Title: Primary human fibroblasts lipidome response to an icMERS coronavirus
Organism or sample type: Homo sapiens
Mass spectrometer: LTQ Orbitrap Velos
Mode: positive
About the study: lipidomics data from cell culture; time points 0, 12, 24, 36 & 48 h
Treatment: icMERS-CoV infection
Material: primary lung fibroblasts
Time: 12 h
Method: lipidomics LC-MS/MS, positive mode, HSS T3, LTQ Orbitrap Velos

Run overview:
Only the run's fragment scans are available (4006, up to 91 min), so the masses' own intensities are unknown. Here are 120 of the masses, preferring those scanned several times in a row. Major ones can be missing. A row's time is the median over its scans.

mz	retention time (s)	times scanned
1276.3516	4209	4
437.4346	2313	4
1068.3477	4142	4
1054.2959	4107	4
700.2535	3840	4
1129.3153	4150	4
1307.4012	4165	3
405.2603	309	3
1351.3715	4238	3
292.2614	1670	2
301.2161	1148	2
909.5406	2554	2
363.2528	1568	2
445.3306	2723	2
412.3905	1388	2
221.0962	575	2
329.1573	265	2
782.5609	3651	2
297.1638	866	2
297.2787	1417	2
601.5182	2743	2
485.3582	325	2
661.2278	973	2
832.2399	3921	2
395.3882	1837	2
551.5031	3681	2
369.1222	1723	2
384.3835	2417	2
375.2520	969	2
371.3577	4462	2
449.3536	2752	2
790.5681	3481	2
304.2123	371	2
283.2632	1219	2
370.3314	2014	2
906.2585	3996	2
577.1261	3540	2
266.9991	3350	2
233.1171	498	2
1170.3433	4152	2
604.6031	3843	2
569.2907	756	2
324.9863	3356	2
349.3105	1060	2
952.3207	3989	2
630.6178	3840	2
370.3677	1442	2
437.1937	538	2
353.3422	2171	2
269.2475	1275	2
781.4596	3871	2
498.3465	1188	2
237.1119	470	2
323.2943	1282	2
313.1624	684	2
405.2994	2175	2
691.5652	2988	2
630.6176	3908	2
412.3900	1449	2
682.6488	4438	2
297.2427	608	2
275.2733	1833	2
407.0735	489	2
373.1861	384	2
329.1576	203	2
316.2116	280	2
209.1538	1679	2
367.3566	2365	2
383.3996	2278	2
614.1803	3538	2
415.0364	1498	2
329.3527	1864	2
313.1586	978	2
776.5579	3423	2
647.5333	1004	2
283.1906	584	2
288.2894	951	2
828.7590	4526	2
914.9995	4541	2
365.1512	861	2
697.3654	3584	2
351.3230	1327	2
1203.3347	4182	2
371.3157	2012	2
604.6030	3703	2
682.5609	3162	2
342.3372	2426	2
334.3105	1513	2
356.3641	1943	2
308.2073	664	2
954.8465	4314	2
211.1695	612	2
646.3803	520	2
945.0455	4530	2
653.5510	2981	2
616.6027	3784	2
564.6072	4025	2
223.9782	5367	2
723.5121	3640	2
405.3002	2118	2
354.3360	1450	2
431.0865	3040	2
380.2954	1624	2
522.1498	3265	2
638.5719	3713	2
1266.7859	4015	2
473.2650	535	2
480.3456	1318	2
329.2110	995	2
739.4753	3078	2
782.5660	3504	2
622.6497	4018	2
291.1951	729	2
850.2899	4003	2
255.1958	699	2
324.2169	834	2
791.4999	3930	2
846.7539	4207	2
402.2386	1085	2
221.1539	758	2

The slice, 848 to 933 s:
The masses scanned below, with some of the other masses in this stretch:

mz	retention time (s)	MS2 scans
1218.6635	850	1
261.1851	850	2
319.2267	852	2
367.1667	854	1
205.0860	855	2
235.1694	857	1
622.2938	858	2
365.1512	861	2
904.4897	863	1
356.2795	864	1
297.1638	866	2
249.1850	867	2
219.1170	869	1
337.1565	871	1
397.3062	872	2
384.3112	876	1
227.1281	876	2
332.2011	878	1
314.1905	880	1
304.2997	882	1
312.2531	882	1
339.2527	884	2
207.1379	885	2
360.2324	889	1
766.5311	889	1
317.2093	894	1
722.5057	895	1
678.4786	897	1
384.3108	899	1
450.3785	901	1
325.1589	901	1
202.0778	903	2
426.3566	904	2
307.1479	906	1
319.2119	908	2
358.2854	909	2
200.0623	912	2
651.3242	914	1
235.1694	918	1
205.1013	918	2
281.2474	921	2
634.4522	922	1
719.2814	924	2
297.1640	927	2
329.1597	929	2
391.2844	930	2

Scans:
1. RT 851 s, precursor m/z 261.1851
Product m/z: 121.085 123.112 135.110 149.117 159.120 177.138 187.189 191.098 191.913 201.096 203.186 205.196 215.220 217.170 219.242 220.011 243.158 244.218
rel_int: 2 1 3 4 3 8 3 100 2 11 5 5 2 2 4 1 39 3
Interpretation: Ion formula C17H25O2+; adduct and structure open. A better scan would help confirm this. Much of the strong signal is not assigned to this ion.

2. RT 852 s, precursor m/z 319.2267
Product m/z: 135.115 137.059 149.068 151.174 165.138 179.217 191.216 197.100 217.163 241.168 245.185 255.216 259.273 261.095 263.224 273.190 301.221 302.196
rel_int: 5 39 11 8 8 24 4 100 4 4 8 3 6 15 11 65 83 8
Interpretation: Ion formula probably C20H31O3+. Much of the strong signal is not assigned to this ion.

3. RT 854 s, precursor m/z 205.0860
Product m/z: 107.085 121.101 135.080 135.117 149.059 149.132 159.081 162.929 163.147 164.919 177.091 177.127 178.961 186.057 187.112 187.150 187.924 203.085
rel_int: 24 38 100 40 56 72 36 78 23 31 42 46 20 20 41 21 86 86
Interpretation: Ion formula probably C12H13O3+. The call may need more than this one scan.

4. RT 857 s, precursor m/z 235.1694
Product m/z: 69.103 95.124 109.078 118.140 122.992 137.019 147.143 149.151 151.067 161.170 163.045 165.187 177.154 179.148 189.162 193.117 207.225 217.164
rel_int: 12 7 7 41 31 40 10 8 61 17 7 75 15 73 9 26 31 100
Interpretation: Ion formula C15H23O2+; adduct and structure open. A better scan would help confirm this. Much of the strong signal is not assigned to this ion.

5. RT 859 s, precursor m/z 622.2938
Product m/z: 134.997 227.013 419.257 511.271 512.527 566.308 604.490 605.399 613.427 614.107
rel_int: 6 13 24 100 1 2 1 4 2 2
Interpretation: Ion formula C36H45ClNO6+; adduct and structure open. Likely class: Benzene and substituted derivatives. A better scan would help confirm this.

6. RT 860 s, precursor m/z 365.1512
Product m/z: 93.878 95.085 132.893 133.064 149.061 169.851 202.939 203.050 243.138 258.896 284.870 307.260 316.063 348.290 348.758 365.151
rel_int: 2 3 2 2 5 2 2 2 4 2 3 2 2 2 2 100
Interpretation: Ion formula probably C24H22NaO2+. Another ion of the same compound would help confirm this.

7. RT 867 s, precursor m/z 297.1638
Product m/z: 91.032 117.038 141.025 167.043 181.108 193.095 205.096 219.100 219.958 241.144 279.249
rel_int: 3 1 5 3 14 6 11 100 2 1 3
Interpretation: Ion formula C23H21+; adduct and structure open. A better scan would help confirm this. Much of the strong signal is not assigned to this ion.

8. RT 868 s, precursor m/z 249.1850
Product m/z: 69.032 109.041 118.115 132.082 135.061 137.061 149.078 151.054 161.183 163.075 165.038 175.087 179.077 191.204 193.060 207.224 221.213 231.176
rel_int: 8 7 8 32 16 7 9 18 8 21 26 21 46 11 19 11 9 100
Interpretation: Ion formula C16H25O2+; adduct and structure open. A better scan would help confirm this. Much of the strong signal is not assigned to this ion.

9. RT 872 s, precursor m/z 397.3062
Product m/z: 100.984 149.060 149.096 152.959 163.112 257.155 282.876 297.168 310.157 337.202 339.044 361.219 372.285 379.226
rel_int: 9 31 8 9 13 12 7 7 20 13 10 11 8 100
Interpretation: Ion formula probably C22H41N2O4+. A better scan would help confirm this.

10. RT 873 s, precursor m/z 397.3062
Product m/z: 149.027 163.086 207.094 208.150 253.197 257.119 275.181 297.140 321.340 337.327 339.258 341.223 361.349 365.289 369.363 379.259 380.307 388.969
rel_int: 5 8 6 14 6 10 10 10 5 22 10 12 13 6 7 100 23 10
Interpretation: Ion formula probably C22H41N2O4+. A better scan would help confirm this. Much of the strong signal is not assigned to this ion.

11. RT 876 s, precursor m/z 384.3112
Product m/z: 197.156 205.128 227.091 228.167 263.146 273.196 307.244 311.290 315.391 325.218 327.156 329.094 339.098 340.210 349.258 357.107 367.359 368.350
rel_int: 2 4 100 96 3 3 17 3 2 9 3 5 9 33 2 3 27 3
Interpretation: Ion formula C22H42NO4+; adduct and structure open. A better scan would help confirm this. Much of the strong signal is not assigned to this ion.

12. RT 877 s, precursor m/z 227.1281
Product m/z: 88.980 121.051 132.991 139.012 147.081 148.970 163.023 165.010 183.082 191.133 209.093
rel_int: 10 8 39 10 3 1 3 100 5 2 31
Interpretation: Ion formula C12H19O4+; adduct and structure open. A better scan would help confirm this. Much of the strong signal is not assigned to this ion.

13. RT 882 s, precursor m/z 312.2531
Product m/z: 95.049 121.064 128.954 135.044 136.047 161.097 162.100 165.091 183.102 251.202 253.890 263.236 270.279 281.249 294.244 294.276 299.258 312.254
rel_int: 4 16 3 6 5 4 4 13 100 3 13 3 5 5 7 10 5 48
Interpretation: Ion formula probably C18H34NO3+.
Structure candidates for C18H30O3 [M+NH4]+, most likely first:
  NP-40, CC(C)(C)CC(C)(C)c1ccc(OCCOCCO)cc1 (44%)
  none of these (56%)
Annotated peaks:
  312.254: C18H34NO3+ (precursor)
  183.102: C10H15O3+ (C8H19N lost)
  165.091: C10H13O2+
  135.044: C8H7O2+
  121.064: C8H9O+

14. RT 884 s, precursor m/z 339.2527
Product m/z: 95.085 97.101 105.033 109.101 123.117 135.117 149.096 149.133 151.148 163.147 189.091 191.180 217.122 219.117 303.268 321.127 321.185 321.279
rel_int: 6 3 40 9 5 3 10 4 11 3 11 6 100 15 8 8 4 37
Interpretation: Ion formula probably C20H35O4+. Much of the strong signal is not assigned to this ion.

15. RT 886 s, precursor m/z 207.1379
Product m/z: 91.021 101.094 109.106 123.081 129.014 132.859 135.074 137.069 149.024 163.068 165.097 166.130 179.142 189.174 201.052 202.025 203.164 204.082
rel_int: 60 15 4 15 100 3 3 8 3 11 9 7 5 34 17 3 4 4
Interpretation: Ion formula C13H19O2+; adduct and structure open. A better scan would help confirm this. Much of the strong signal is not assigned to this ion.

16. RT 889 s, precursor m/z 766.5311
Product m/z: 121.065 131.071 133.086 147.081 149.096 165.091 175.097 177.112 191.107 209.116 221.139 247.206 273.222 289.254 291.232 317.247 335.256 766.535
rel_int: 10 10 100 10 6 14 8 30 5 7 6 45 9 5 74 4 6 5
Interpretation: Tentatively CCCCCCCCCc1ccc(OCCOCCOCCOCCOCCOCCOCCOCCOCCOCCOCCOCCO)cc1 or a related isomer (C39H72O13, [M+NH4]+). Likely class: Phenol ethers.
Structure candidates for C39H72O13 [M+NH4]+, most likely first:
  CCCCCCCCCc1ccc(OCCOCCOCCOCCOCCOCCOCCOCCOCCOCCOCCOCCO)cc1 (36%)
  CCC(C)CCC(CC)c1ccc(OCCOCCOCCOCCOCCOCCOCCOCCOCCOCCOCCOCCO)cc1 (4%)
  CCCCCCC(C)(C)c1ccc(OCCOCCOCCOCCOCCOCCOCCOCCOCCOCCOCCOCCO)cc1 (3%)
  none of these (57%)
Annotated peaks:
  766.535: C39H76NO13+ (precursor)
  317.247: C21H33O2+
  291.232: C19H31O2+
  247.206: C17H27O+
  221.139: C10H21O5+
  209.116: C12H17O3+
  191.107: C12H15O2+
  177.112: C8H17O4+
  175.097: C8H15O4+
  165.091: C10H13O2+
  149.096: C10H13O+
  147.081: C10H11O+
  133.086: C6H13O3+
  131.071: C6H11O3+
  121.065: C8H9O+

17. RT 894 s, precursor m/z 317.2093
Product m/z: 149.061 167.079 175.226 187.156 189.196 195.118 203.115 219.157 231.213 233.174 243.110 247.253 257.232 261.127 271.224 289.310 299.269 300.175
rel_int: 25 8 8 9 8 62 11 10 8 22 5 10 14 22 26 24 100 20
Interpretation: Ion formula probably C18H30NaO3+. Another ion of the same compound would help confirm this. Much of the strong signal is not assigned to this ion.

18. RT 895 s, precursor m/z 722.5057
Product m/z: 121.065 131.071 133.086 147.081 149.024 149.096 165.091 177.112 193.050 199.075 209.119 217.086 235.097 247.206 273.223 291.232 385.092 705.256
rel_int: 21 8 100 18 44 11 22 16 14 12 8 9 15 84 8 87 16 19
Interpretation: Tentatively CCCCCCCCCc1ccc(OCCOCCOCCOCCOCCOCCOCCOCCOCCOCCOCCO)cc1 or a related isomer (C37H68O12, [M+NH4]+). Likely class: Phenol ethers.
Structure candidates for C37H68O12 [M+NH4]+, most likely first:
  CCCCCCCCCc1ccc(OCCOCCOCCOCCOCCOCCOCCOCCOCCOCCOCCO)cc1 (39%)
  CCCCCCC(C)(C)c1ccc(OCCOCCOCCOCCOCCOCCOCCOCCOCCOCCOCCO)cc1 (5%)
  CCC(C)CCC(CC)c1ccc(OCCOCCOCCOCCOCCOCCOCCOCCOCCOCCOCCO)cc1 (5%)
  CCCCCC(C)(CC)c1ccc(OCCOCCOCCOCCOCCOCCOCCOCCOCCOCCOCCO)cc1 (4%)
  none of these (47%)
Annotated peaks:
  291.232: C19H31O2+
  247.206: C17H27O+
  235.097: C13H15O4+
  217.086: C13H13O3+
  199.075: C13H11O2+
  193.050: C10H9O4+
  177.112: C8H17O4+
  165.091: C10H13O2+
  149.096: C10H13O+
  149.024: C8H5O3+
  147.081: C10H11O+
  133.086: C6H13O3+
  131.071: C6H11O3+
  121.065: C8H9O+

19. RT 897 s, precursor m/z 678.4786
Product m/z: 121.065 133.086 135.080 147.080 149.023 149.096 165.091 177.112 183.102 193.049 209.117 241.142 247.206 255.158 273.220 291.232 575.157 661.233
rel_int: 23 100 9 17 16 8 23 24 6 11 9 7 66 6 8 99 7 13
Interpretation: Tentatively CCCCCCCCCc1ccc(OCCOCCOCCOCCOCCOCCOCCOCCOCCOCCO)cc1 or a related isomer (C35H64O11, [M+NH4]+). Likely class: Phenol ethers.
Structure candidates for C35H64O11 [M+NH4]+, most likely first:
  CCCCCCCCCc1ccc(OCCOCCOCCOCCOCCOCCOCCOCCOCCOCCO)cc1 (34%)
  CC(C)CC(C)CC(C)c1ccc(OCCOCCOCCOCCOCCOCCOCCOCCOCCOCCO)cc1 (6%)
  CCC(C)CCC(CC)c1ccc(OCCOCCOCCOCCOCCOCCOCCOCCOCCOCCO)cc1 (6%)
  CCCCCCC(C)(C)c1ccc(OCCOCCOCCOCCOCCOCCOCCOCCOCCOCCO)cc1 (4%)
  CC(C)CCCCCCc1ccc(OCCOCCOCCOCCOCCOCCOCCOCCOCCOCCO)cc1 (3%)
  none of these (47%)
Annotated peaks:
  291.232: C19H31O2+
  273.220: C19H29O+
  255.158: C14H23O4+
  247.206: C17H27O+
  241.142: C13H21O4+
  209.117: C12H17O3+
  193.049: C10H9O4+
  183.102: C10H15O3+
  177.112: C8H17O4+
  165.091: C10H13O2+
  149.096: C10H13O+
  149.023: C8H5O3+
  147.080: C10H11O+
  135.080: C9H11O+
  133.086: C6H13O3+
  121.065: C8H9O+

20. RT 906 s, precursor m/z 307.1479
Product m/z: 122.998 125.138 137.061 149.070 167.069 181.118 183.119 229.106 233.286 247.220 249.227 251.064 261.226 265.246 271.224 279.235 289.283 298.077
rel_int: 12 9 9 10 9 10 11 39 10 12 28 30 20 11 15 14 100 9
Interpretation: Ion formula probably C24H19+. A better scan would help confirm this. Much of the strong signal is not assigned to this ion.

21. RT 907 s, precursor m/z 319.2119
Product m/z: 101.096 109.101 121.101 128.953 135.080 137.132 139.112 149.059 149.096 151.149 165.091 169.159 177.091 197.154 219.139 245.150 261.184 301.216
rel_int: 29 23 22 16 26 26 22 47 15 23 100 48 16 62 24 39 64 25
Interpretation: Fragments with one fitting formula: 169.159 C11H21O+, 151.149 C11H19+, 139.112 C9H15O+, 137.132 C10H17+, 109.101 C8H13+, 101.096 C6H13O+. No confident formula. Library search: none.

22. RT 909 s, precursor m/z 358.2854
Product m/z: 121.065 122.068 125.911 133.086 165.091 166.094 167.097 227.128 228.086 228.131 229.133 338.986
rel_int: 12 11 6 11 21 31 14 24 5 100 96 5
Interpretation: Fragments with one fitting formula: 133.086 C6H13O3+, 121.065 C8H9O+. No confident formula. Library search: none.

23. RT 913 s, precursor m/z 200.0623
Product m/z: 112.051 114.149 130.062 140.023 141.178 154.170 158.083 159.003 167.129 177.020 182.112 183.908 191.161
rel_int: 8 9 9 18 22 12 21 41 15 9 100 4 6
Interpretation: No confident formula. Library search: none.

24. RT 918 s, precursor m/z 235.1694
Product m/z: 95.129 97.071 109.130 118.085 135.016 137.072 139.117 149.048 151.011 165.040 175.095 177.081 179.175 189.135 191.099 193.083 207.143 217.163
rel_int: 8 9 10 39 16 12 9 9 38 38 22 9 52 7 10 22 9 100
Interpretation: Ion formula C15H23O2+; adduct and structure open. A better scan would help confirm this. Much of the strong signal is not assigned to this ion.

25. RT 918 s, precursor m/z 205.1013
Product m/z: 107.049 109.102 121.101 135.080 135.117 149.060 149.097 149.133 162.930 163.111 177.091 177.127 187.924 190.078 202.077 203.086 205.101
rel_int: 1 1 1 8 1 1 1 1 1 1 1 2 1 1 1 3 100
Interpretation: Ion formula probably C16H13+. The call may need more than this one scan.

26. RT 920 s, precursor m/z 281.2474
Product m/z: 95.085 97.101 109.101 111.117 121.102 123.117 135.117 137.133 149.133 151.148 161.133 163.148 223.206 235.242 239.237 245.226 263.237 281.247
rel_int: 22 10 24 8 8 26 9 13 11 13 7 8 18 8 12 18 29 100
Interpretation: Ion formula C18H33O2+; adduct and structure open. A better scan would help confirm this.
Annotated peaks:
  281.247: C18H33O2+ (precursor)
  263.237: C18H31O+ (H2O lost)
  245.226: C18H29+ (2 H2O lost)
  239.237: C16H31O+ (C2H2O lost)
  235.242: C17H31+ (CH2O2 lost)
  223.206: C15H27O+ (C3H6O lost)
  163.148: C12H19+ (C6H14O2 lost)
  151.148: C11H19+ (C7H14O2 lost)
  149.133: C11H17+ (C7H16O2 lost)
  137.133: C10H17+ (C8H16O2 lost)
  135.117: C10H15+ (C8H18O2 lost)
  123.117: C9H15+ (C9H18O2 lost)
  121.102: C9H13+ (C9H20O2 lost)
  111.117: C8H15+ (C10H18O2 lost)
  109.101: C8H13+ (C10H20O2 lost)
  97.101: C7H13+ (C11H20O2 lost)
  95.085: C7H11+ (C11H22O2 lost)

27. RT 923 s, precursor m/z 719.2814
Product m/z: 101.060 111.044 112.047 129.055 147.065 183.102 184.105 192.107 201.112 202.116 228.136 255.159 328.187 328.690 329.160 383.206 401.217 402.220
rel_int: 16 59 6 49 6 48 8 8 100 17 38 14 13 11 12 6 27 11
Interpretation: Fragments with one fitting formula: 147.065 C6H11O4+, 129.055 C6H9O3+, 111.044 C6H7O2+, 101.060 C5H9O2+. No confident formula. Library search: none.

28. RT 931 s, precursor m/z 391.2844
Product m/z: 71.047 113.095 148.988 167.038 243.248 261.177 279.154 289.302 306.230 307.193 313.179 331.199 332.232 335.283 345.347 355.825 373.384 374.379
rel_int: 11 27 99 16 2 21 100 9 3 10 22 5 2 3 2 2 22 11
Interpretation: Ion formula probably C24H39O4+. Much of the strong signal is not assigned to this ion.

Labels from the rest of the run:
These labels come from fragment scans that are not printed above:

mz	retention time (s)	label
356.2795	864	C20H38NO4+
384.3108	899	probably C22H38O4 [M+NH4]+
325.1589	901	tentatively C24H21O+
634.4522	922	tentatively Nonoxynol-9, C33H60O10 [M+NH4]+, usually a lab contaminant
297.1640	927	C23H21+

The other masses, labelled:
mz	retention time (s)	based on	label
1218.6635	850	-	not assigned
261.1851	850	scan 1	probably C17H25O2+ (the spectrum may be mixed)
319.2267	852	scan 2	tentatively C20H31O3+ (the spectrum may be mixed)
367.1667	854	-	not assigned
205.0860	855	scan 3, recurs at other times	tentatively C12H13O3+ (perhaps background, or a peak's tail)
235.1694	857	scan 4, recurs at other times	probably C15H23O2+ (the spectrum may be mixed) (perhaps background, or a peak's tail)
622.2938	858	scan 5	probably C36H45ClNO6+
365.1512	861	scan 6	tentatively C24H22NaO2+
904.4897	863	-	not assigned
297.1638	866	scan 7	probably C23H21+ (the spectrum may be mixed)
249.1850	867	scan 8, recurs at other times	probably C16H25O2+ (the spectrum may be mixed) (perhaps background, or a peak's tail)
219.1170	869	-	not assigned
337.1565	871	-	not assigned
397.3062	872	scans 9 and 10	tentatively C22H41N2O4+
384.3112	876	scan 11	probably C22H42NO4+ (the spectrum may be mixed)
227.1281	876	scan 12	probably C12H19O4+ (the spectrum may be mixed)
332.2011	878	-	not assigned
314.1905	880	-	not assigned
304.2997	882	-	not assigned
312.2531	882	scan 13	tentatively C18H34NO3+
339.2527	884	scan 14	tentatively C20H35O4+ (the spectrum may be mixed)
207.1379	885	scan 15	probably C13H19O2+ (the spectrum may be mixed)
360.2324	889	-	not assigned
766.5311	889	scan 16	tentatively CCCCCCCCCc1ccc(OCCOCCOCCOCCOCCOCCOCCOCCOCCOCCOCCOCCO)cc1 or an isomer, C39H72O13 [M+NH4]+, usually a lab contaminant
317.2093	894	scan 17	tentatively C18H30NaO3+ (the spectrum may be mixed)
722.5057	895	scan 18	tentatively CCCCCCCCCc1ccc(OCCOCCOCCOCCOCCOCCOCCOCCOCCOCCOCCO)cc1 or an isomer, C37H68O12 [M+NH4]+, usually a lab contaminant
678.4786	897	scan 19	tentatively CCCCCCCCCc1ccc(OCCOCCOCCOCCOCCOCCOCCOCCOCCOCCO)cc1 or an isomer, C35H64O11 [M+NH4]+, usually a lab contaminant
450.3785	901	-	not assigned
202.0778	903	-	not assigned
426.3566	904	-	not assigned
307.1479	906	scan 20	tentatively C24H19+ (the spectrum may be mixed)
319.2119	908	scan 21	not assigned
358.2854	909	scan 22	not assigned
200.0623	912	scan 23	not assigned
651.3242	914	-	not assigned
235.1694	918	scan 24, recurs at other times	probably C15H23O2+ (the spectrum may be mixed) (perhaps background, or a peak's tail)
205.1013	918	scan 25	tentatively C16H13+
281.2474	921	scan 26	probably C18H33O2+
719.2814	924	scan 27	not assigned
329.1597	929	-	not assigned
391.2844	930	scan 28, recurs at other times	tentatively C24H39O4+ (the spectrum may be mixed) (perhaps background, or a peak's tail)